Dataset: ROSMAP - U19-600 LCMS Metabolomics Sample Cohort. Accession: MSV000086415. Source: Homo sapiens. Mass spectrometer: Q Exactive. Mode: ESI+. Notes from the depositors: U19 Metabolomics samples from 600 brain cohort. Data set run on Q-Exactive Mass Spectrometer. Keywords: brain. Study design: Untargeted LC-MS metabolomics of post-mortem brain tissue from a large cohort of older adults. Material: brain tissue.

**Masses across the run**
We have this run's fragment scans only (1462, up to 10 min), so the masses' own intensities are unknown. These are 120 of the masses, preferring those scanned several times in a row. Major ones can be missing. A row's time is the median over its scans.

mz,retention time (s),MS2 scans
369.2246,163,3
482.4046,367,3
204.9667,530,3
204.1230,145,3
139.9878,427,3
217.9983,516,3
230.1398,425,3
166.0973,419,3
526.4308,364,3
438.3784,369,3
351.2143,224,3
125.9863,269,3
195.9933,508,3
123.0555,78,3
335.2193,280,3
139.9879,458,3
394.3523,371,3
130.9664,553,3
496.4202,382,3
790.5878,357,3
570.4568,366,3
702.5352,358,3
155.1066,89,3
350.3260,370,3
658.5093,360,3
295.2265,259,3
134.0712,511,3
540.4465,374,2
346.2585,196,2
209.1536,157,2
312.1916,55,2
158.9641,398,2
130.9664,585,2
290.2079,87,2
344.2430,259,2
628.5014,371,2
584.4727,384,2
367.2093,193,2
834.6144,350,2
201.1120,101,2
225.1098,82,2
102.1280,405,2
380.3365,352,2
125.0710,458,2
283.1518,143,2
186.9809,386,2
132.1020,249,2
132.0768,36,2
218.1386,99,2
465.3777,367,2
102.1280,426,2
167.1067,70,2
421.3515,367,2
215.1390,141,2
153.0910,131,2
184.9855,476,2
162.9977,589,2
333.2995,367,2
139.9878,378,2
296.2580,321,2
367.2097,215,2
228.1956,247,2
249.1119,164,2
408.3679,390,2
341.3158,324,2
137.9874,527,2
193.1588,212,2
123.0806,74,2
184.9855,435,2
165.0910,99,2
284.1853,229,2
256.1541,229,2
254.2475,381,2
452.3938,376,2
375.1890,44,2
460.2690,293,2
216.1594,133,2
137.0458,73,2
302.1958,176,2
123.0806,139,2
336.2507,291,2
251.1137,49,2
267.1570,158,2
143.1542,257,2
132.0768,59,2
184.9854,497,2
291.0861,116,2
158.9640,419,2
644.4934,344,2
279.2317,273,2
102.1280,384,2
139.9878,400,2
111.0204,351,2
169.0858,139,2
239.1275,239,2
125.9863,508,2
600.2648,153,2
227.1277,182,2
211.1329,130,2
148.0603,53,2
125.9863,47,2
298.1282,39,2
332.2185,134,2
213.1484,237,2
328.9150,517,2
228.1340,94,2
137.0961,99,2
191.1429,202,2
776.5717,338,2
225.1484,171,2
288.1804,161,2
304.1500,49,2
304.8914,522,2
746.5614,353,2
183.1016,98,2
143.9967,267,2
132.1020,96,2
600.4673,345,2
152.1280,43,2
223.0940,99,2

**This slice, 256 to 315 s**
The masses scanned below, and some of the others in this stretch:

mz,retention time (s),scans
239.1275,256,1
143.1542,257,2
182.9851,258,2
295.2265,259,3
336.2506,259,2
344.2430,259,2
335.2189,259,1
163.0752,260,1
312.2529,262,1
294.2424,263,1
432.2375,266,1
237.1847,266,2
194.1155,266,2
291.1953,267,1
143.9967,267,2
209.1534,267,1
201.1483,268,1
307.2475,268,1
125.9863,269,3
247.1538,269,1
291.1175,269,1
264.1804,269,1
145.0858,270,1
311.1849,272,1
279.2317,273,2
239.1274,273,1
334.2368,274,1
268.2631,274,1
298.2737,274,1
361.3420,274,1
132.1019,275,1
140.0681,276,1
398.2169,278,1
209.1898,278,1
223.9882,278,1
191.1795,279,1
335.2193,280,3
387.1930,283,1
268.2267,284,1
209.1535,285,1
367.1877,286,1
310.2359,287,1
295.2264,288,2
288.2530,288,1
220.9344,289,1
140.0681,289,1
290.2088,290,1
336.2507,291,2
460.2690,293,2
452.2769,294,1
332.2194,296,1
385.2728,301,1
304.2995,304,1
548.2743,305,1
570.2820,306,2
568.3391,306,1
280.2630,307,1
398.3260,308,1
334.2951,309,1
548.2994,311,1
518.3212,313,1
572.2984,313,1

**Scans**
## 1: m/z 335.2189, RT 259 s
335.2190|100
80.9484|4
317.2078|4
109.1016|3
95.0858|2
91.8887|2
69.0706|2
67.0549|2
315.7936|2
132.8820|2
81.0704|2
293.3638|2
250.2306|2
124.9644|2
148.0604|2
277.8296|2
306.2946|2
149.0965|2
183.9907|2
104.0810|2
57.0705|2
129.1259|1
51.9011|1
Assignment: The ion is C18H32NaO4+. Another ion of the same compound would help confirm this.

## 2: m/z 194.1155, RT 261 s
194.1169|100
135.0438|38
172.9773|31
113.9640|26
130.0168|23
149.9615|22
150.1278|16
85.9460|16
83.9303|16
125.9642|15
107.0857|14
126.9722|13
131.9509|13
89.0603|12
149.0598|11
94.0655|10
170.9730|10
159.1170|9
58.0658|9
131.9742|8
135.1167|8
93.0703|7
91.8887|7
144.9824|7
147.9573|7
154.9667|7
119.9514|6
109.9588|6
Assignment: Reads as inorganic or metal-containing ion. A better scan would help confirm this. (p = 0.78)

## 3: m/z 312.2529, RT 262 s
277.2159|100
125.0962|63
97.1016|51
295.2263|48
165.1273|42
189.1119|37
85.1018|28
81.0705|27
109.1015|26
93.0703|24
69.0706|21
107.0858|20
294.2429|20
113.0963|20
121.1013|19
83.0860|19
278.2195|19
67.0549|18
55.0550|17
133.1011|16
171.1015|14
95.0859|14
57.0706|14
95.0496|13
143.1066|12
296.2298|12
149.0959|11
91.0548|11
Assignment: [M+NH4]+ of C18H30O3; best candidate, uncertain: 8-(5-hexylfuran-2-yl)octanoic acid, CCCCCCc1ccc(CCCCCCCC(=O)O)o1. A better scan would help confirm this. (p = 0.61).
Fragment ions:
  m/z 55.0550 C4H7+
  m/z 57.0706 C4H9+
  m/z 67.0549 C5H7+
  m/z 69.0706 C5H9+
  m/z 81.0705 C6H9+
  m/z 83.0860 C6H11+
  m/z 85.1018 C6H13+
  m/z 91.0548 C7H7+
  m/z 93.0703 C7H9+
  m/z 95.0496 C6H7O+
  m/z 95.0859 C7H11+
  m/z 97.1016 C7H13+
  m/z 107.0858 C8H11+
  m/z 109.1015 C8H13+
  m/z 113.0963 C7H13O+ loss of C11H21NO2
  m/z 121.1013 C9H13+ loss of C9H21NO3
  m/z 125.0962 C8H13O+ loss of C10H21NO2
  m/z 133.1011 C10H13+
  m/z 143.1066 C8H15O2+ loss of C10H19NO
  m/z 149.0959 C10H13O+
  m/z 165.1273 C11H17O+ loss of C7H17NO2
  m/z 171.1015 C9H15O3+ loss of C9H19N
  m/z 277.2159 C18H29O2+ loss of H2O + NH3
  m/z 294.2429 C18H32NO2+ loss of H2O
  m/z 295.2263 C18H31O3+ loss of NH3
Structure candidates for C18H30O3 [M+NH4]+, most likely first:
  8-(5-hexylfuran-2-yl)octanoic acid, CCCCCCc1ccc(CCCCCCCC(=O)O)o1, p=0.61
  something else, p=0.39

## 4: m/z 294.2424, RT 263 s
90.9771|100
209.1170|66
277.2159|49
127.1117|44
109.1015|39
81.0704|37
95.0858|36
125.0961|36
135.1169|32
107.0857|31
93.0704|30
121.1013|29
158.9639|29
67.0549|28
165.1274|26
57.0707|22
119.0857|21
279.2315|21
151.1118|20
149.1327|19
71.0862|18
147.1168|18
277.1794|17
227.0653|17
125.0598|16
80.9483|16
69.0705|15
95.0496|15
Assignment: Tentative composition C18H32NO2+. (p = 0.85).
Fragment ions:
  m/z 57.0707 C4H9+
  m/z 67.0549 C5H7+
  m/z 69.0705 C5H9+
  m/z 71.0862 C5H11+
  m/z 81.0704 C6H9+
  m/z 93.0704 C7H9+
  m/z 95.0496 C6H7O+ loss of C12H25NO
  m/z 95.0858 C7H11+ loss of C11H21NO2
  m/z 107.0857 C8H11+ loss of C10H21NO2
  m/z 109.1015 C8H13+ loss of C10H19NO2
  m/z 119.0857 C9H11+ loss of C9H21NO2
  m/z 121.1013 C9H13+ loss of C9H19NO2
  m/z 125.0598 C7H9O2+ loss of C11H23N
  m/z 125.0961 C8H13O+ loss of C10H19NO
  m/z 127.1117 C8H15O+ loss of C10H17NO
  m/z 135.1169 C10H15+ loss of C8H17NO2
  m/z 147.1168 C11H15+ loss of C7H17NO2
  m/z 149.1327 C11H17+ loss of C7H15NO2
  m/z 151.1118 C10H15O+ loss of C8H17NO
  m/z 165.1274 C11H17O+ loss of C7H15NO
  m/z 277.2159 C18H29O2+ loss of NH3

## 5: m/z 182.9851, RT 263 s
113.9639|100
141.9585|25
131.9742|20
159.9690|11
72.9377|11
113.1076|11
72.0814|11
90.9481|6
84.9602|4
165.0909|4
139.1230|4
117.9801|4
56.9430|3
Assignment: Reads as inorganic or metal-containing ion. (p = 0.80)

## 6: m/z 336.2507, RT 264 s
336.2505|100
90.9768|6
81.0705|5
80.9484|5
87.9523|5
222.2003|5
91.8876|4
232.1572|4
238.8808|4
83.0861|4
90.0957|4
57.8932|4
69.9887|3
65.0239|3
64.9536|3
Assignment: Tentative composition C18H35NNaO3+.

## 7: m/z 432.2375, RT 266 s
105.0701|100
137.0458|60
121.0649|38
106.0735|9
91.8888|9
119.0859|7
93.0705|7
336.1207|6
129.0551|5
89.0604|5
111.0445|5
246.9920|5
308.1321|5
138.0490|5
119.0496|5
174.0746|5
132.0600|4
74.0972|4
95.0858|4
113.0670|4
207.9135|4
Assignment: Ion C24H34NO6+, likely [M+NH4]+ of C24H30O6; structure open. A better scan would help confirm this. (p = 0.92).
Fragment ions:
  m/z 93.0705 C7H9+
  m/z 95.0858 C7H11+
  m/z 105.0701 C8H9+
  m/z 111.0445 C6H7O2+
  m/z 119.0496 C8H7O+
  m/z 119.0859 C9H11+
  m/z 121.0649 C8H9O+
  m/z 129.0551 C6H9O3+

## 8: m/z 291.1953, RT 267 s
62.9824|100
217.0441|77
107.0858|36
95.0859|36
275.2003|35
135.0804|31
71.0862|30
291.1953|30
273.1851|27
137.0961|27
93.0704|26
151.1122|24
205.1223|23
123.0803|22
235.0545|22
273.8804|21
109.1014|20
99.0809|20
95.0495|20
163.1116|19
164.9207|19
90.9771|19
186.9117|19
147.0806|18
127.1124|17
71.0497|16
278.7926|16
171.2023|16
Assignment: Ion C18H27O3+, likely [M+H]+ of C18H26O3; structure open. (p = 0.84).
Fragment ions:
  m/z 71.0497 C4H7O+
  m/z 71.0862 C5H11+
  m/z 93.0704 C7H9+ loss of C11H18O3
  m/z 95.0495 C6H7O+ loss of C12H20O2
  m/z 95.0859 C7H11+ loss of C11H16O3
  m/z 99.0809 C6H11O+ loss of C12H16O2
  m/z 107.0858 C8H11+ loss of C10H16O3
  m/z 109.1014 C8H13+ loss of C10H14O3
  m/z 123.0803 C8H11O+ loss of C10H16O2
  m/z 127.1124 C8H15O+ loss of C10H12O2
  m/z 135.0804 C9H11O+ loss of C9H16O2
  m/z 137.0961 C9H13O+ loss of C9H14O2
  m/z 147.0806 C10H11O+ loss of C8H16O2
  m/z 151.1122 C10H15O+ loss of C8H12O2
  m/z 163.1116 C11H15O+ loss of C7H12O2
  m/z 205.1223 C13H17O2+ loss of C5H10O
  m/z 273.1851 C18H25O2+ loss of H2O
  m/z 291.1953 precursor

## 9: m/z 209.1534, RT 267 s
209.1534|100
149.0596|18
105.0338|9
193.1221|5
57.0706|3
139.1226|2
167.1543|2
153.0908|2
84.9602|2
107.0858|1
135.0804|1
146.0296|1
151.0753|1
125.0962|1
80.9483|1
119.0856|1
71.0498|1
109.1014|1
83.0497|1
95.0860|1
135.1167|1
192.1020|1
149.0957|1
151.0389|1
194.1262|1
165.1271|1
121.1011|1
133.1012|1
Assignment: Tentative composition C13H21O2+.

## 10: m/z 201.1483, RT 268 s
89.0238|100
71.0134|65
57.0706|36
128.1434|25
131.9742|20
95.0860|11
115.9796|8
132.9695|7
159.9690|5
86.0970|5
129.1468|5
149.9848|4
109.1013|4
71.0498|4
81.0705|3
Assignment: Ion C11H21O3+, likely [M+H]+ of C11H20O3; structure open. (p = 0.75).
Fragment ions:
  m/z 57.0706 C4H9+ loss of C7H12O3
  m/z 71.0134 C3H3O2+ loss of C8H18O
  m/z 89.0238 C3H5O3+ loss of C8H16
  m/z 95.0860 C7H11+ loss of C4H10O3
Structure candidates for C11H20O3 [M+H]+, most likely first:
  octyl 3-oxopropanoate, CCCCCCCCOC(=O)CC=O, p=0.16
  something else, p=0.84

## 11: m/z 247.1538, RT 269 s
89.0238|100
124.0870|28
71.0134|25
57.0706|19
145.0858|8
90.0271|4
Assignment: [M+H]+ of C12H22O5; best candidate, uncertain: dibutyl (s)-malate, CCCCOC(=O)CC(O)C(=O)OCCCC. (p = 0.67). Likely class: Hydroxy acids and derivatives.
Fragment ions:
  m/z 57.0706 C4H9+ loss of C8H14O5
  m/z 71.0134 C3H3O2+ loss of C9H20O3
  m/z 89.0238 C3H5O3+ loss of C9H18O2
  m/z 145.0858 C7H13O3+ loss of C5H10O2
Structure candidates for C12H22O5 [M+H]+, most likely first:
  dibutyl (s)-malate, CCCCOC(=O)CC(O)C(=O)OCCCC, p=0.67
  something else, p=0.33

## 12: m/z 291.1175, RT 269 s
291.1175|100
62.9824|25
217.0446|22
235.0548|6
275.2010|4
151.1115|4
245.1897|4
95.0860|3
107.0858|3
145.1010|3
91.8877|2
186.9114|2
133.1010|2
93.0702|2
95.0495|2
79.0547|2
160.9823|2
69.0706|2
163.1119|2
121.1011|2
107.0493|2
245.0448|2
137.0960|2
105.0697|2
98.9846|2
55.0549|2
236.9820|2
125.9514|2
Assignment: Appears at about the same time as scan 11, and the two masses fit one molecule, C12H22O5, as [M+H]+ there and [M+2Na-H]+ here. Without that clue: Precursor loses C4H8 to 235.0548. Low-mass fragments fit 163.1119 C11H15O+, 145.1010 C11H13+, 137.0960 C9H13O+, 133.1010 C10H13+, 121.1011 C9H13+, 107.0858 C8H11+, 107.0493 C7H7O+, 105.0697 C8H9+, 95.0860 C7H11+, 95.0495 C6H7O+, 93.0702 C7H9+, 79.0547 C6H7+.

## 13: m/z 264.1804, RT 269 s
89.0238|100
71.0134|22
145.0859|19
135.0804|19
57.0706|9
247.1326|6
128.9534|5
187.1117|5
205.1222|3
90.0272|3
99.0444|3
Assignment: Appears at about the same time as scan 11, and the two masses fit one molecule, C12H22O5, as [M+H]+ there and [M+NH4]+ here. [M+NH4]+ of C12H22O5, probably dibutyl (s)-malate, CCCCOC(=O)CC(O)C(=O)OCCCC. (p = 0.71).
Fragment ions:
  m/z 57.0706 C4H9+
  m/z 71.0134 C3H3O2+
  m/z 89.0238 C3H5O3+ loss of C9H21NO2
  m/z 135.0804 C9H11O+
  m/z 145.0859 C7H13O3+ loss of C5H13NO2
Structure candidates for C12H22O5 [M+NH4]+, most likely first:
  dibutyl (s)-malate, CCCCOC(=O)CC(O)C(=O)OCCCC, p=0.71
  something else, p=0.29

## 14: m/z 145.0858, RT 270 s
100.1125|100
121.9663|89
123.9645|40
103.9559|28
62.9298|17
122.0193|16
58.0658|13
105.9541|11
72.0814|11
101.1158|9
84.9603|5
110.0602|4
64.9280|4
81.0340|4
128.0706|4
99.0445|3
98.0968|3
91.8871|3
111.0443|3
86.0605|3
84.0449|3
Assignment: Tentative composition C7H13O3+. The call may need more than this one scan. Some main peaks are unassigned, so the spectrum may be mixed.

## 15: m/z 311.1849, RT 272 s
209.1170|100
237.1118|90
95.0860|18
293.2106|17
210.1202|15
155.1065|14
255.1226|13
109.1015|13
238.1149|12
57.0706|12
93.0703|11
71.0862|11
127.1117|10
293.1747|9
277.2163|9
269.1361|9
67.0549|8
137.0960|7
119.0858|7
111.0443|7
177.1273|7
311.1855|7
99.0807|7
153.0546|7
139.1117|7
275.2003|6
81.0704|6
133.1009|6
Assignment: Ion C17H27O5+, likely [M+H]+ of C17H26O5; structure open. (p = 0.88).
Fragment ions:
  m/z 57.0706 C4H9+
  m/z 67.0549 C5H7+
  m/z 71.0862 C5H11+
  m/z 81.0704 C6H9+
  m/z 93.0703 C7H9+
  m/z 95.0860 C7H11+
  m/z 99.0807 C6H11O+
  m/z 109.1015 C8H13+
  m/z 111.0443 C6H7O2+
  m/z 119.0858 C9H11+ loss of C8H16O5
  m/z 127.1117 C8H15O+ loss of C9H12O4
  m/z 133.1009 C10H13+ loss of C7H14O5
  m/z 137.0960 C9H13O+ loss of C8H14O4
  m/z 139.1117 C9H15O+ loss of C8H12O4
  m/z 153.0546 C8H9O3+ loss of C9H18O2
  m/z 155.1065 C9H15O2+ loss of C8H12O3
  m/z 177.1273 C12H17O+ loss of C5H10O4
  m/z 209.1170 C12H17O3+ loss of C5H10O2
  m/z 237.1118 C13H17O4+ loss of C4H10O
  m/z 255.1226 C13H19O5+ loss of C4H8
  m/z 293.1747 C17H25O4+ loss of H2O
  m/z 311.1855 precursor

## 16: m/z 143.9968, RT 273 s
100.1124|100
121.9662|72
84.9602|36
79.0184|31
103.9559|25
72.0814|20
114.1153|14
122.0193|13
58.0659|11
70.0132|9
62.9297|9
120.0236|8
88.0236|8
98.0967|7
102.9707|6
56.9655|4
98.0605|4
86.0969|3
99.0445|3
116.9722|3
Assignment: Low-mass fragments fit 79.0184 C5H3O+.

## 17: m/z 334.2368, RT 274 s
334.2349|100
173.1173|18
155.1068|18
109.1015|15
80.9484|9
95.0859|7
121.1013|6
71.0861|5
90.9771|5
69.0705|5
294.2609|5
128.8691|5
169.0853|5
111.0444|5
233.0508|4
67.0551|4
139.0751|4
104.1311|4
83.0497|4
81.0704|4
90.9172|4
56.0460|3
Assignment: Ranked ion formulas (unconfirmed): C20H32NO3+, score 0.48. Low-mass fragments fit 173.1173 C9H17O3+, 155.1068 C9H15O2+, 121.1013 C9H13+, 111.0444 C6H7O2+, 109.1015 C8H13+, 95.0859 C7H11+, 83.0497 C5H7O+, 81.0704 C6H9+, 69.0705 C5H9+.

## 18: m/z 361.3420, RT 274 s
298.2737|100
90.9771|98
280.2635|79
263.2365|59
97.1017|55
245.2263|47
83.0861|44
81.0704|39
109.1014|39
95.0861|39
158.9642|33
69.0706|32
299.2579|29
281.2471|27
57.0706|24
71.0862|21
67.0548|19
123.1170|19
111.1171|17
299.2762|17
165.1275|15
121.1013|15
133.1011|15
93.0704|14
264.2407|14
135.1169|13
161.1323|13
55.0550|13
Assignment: Low-mass fragments fit 161.1323 C12H17+, 135.1169 C10H15+, 133.1011 C10H13+, 123.1170 C9H15+, 121.1013 C9H13+, 111.1171 C8H15+, 109.1014 C8H13+, 97.1017 C7H13+, 95.0861 C7H11+, 93.0704 C7H9+, 83.0861 C6H11+, 81.0704 C6H9+, 67.0548 C5H7+.

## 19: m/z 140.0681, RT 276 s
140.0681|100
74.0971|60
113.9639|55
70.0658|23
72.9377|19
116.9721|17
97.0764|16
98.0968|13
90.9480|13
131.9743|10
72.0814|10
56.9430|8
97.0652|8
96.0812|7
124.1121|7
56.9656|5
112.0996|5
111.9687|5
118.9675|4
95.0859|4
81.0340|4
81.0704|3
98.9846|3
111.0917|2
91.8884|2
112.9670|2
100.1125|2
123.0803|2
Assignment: Unassigned.

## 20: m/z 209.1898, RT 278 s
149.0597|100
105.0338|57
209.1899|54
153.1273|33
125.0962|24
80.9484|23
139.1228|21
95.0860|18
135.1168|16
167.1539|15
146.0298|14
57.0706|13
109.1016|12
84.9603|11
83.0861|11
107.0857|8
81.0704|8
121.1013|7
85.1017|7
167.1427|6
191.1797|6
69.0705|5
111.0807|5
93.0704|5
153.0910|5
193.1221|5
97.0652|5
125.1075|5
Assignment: The ion is C14H25O+.

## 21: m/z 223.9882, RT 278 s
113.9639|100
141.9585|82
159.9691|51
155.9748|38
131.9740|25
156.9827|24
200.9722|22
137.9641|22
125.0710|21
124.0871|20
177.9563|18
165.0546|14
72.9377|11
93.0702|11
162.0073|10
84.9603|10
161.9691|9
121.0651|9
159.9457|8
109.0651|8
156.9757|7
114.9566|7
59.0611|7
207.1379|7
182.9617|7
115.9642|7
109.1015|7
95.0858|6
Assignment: Reads as inorganic or metal-containing ion. (p = 0.80)

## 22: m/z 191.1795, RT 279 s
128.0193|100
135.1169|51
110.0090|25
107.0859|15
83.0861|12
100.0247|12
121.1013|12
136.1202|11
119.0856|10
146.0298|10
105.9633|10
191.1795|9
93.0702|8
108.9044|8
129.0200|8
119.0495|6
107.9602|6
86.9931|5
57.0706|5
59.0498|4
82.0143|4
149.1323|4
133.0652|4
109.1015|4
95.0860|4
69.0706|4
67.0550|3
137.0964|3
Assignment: Tentative composition C14H23+. Some main peaks are unassigned, so the spectrum may be mixed.

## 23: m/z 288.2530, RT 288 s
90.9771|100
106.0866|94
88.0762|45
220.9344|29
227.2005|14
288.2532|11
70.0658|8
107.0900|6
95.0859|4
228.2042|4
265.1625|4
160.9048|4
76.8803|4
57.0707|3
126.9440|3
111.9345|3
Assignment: [M+H]+ of C16H33NO3: Lauryl diethanolamide, CCCCCCCCCCCC(=O)N(CCO)CCO, or an isomer much like it. (p = 0.94). Likely class: Fatty Acyls.
Fragment ions:
  m/z 70.0658 C4H8N+
  m/z 88.0762 C4H10NO+
  m/z 95.0859 C7H11+
  m/z 106.0866 C4H12NO2+ loss of C12H22O
  m/z 227.2005 C14H27O2+ loss of C2H7NO
  m/z 288.2532 precursor

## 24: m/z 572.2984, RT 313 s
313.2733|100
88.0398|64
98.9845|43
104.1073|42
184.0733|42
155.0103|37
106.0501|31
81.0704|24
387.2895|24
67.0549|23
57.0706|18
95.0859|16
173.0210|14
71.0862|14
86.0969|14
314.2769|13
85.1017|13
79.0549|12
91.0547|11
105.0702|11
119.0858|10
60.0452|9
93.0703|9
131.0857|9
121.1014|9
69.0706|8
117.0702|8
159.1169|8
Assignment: A weak lead: LPS 22:5, C28H46NO9P, [M+H]+. A better scan would help confirm this. (p = 0.50).
Fragment ions:
  m/z 57.0706 C4H9+
  m/z 60.0452 C2H6NO+
  m/z 67.0549 C5H7+
  m/z 69.0706 C5H9+
  m/z 71.0862 C5H11+
  m/z 79.0549 C6H7+
  m/z 81.0704 C6H9+
  m/z 85.1017 C6H13+
  m/z 86.0969 C5H12N+
  m/z 88.0398 C3H6NO2+
  m/z 91.0547 C7H7+
  m/z 93.0703 C7H9+
  m/z 95.0859 C7H11+
  m/z 98.9845 H4O4P+
  m/z 104.1073 C5H14NO+
  m/z 105.0702 C8H9+
  m/z 106.0501 C3H8NO3+
  m/z 117.0702 C9H9+
  m/z 119.0858 C9H11+
  m/z 121.1014 C9H13+
  m/z 131.0857 C10H11+
  m/z 155.0103 C3H8O5P+
  m/z 159.1169 C12H15+
  m/z 173.0210 C3H10O6P+
  m/z 184.0733 C5H15NO4P+
  m/z 313.2733 C19H37O3+
  m/z 387.2895 C25H39O3+ loss of C3H8NO6P

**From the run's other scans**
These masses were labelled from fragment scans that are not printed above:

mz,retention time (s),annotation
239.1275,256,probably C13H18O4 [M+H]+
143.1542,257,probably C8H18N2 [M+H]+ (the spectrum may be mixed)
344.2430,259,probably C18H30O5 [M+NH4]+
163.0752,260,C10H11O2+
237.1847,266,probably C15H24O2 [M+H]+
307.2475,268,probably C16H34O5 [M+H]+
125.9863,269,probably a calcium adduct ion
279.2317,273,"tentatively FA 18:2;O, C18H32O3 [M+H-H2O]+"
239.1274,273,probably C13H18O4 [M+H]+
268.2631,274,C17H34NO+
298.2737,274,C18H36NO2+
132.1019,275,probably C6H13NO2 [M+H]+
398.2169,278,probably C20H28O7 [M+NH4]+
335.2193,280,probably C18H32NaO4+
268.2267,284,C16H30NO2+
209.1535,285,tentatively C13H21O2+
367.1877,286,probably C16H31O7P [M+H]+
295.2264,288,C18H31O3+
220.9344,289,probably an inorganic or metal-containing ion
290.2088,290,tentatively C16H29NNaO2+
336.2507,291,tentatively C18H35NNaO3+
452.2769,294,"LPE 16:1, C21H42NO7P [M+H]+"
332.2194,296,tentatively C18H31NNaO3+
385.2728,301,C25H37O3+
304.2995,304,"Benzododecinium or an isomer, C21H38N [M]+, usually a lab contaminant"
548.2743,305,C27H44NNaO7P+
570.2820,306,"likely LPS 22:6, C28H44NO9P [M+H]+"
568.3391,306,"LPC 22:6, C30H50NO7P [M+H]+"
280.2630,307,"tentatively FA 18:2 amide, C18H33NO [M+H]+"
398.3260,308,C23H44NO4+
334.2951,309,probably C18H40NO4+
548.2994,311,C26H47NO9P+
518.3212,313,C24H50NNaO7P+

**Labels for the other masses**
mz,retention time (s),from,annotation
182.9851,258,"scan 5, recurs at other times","probably an inorganic or metal-containing ion (perhaps background, or a peak's tail)"
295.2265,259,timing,probably [M+H]+ of the molecule that gives 312.2529 (tentatively 8-(5-hexylfuran-2-yl)octanoic acid)
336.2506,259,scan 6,tentatively C18H35NNaO3+
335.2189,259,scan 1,probably C18H32NaO4+
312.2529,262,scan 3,"tentatively 8-(5-hexylfuran-2-yl)octanoic acid, C18H30O3 [M+NH4]+"
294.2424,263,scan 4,tentatively C18H32NO2+
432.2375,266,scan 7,probably C24H30O6 [M+NH4]+
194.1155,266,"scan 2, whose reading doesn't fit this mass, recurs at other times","unknown (perhaps background, or a peak's tail)"
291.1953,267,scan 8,probably C18H26O3 [M+H]+
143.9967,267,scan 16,unknown
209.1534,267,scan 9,tentatively C13H21O2+
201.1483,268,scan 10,probably C11H20O3 [M+H]+
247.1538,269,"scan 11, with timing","probably [M+H]+ of the molecule that gives 264.1804 (likely dibutyl (s)-malate), usually a lab contaminant"
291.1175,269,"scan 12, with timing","probably [M+2Na-H]+ of the molecule that gives 264.1804 (likely dibutyl (s)-malate), usually a lab contaminant"
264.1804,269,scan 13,"likely dibutyl (s)-malate, C12H22O5 [M+NH4]+, usually a lab contaminant"
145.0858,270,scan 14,tentatively C7H13O3+ (the spectrum may be mixed)
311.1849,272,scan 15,probably C17H26O5 [M+H]+
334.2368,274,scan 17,unknown
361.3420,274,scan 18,unknown
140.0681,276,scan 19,unknown
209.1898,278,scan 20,probably C14H25O+
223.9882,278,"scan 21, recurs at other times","probably an inorganic or metal-containing ion (perhaps background, or a peak's tail)"
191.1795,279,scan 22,tentatively C14H23+ (the spectrum may be mixed)
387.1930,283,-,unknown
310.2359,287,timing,"probably [M+Na]+ of the molecule that gives 288.2530 (Lauryl diethanolamide or an isomer), usually a lab contaminant"
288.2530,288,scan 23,"Lauryl diethanolamide or an isomer, C16H33NO3 [M+H]+, usually a lab contaminant"
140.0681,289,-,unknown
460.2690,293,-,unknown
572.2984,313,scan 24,"tentatively LPS 22:5, C28H46NO9P [M+H]+"

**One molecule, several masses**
- At 262 s, 2 masses probably come from one molecule, tentatively 8-(5-hexylfuran-2-yl)octanoic acid (C18H30O3): 312.2529 [M+NH4]+ and 295.2265 [M+H]+.
- At 269 s, 3 masses probably come from one molecule, likely dibutyl (s)-malate (C12H22O5), usually a lab contaminant: 264.1804 [M+NH4]+, 247.1538 [M+H]+ and 291.1175 [M+2Na-H]+.
- At 288 s, 2 masses probably come from one molecule, Lauryl diethanolamide or an isomer (C16H33NO3), usually a lab contaminant: 288.2530 [M+H]+ and 310.2359 [M+Na]+.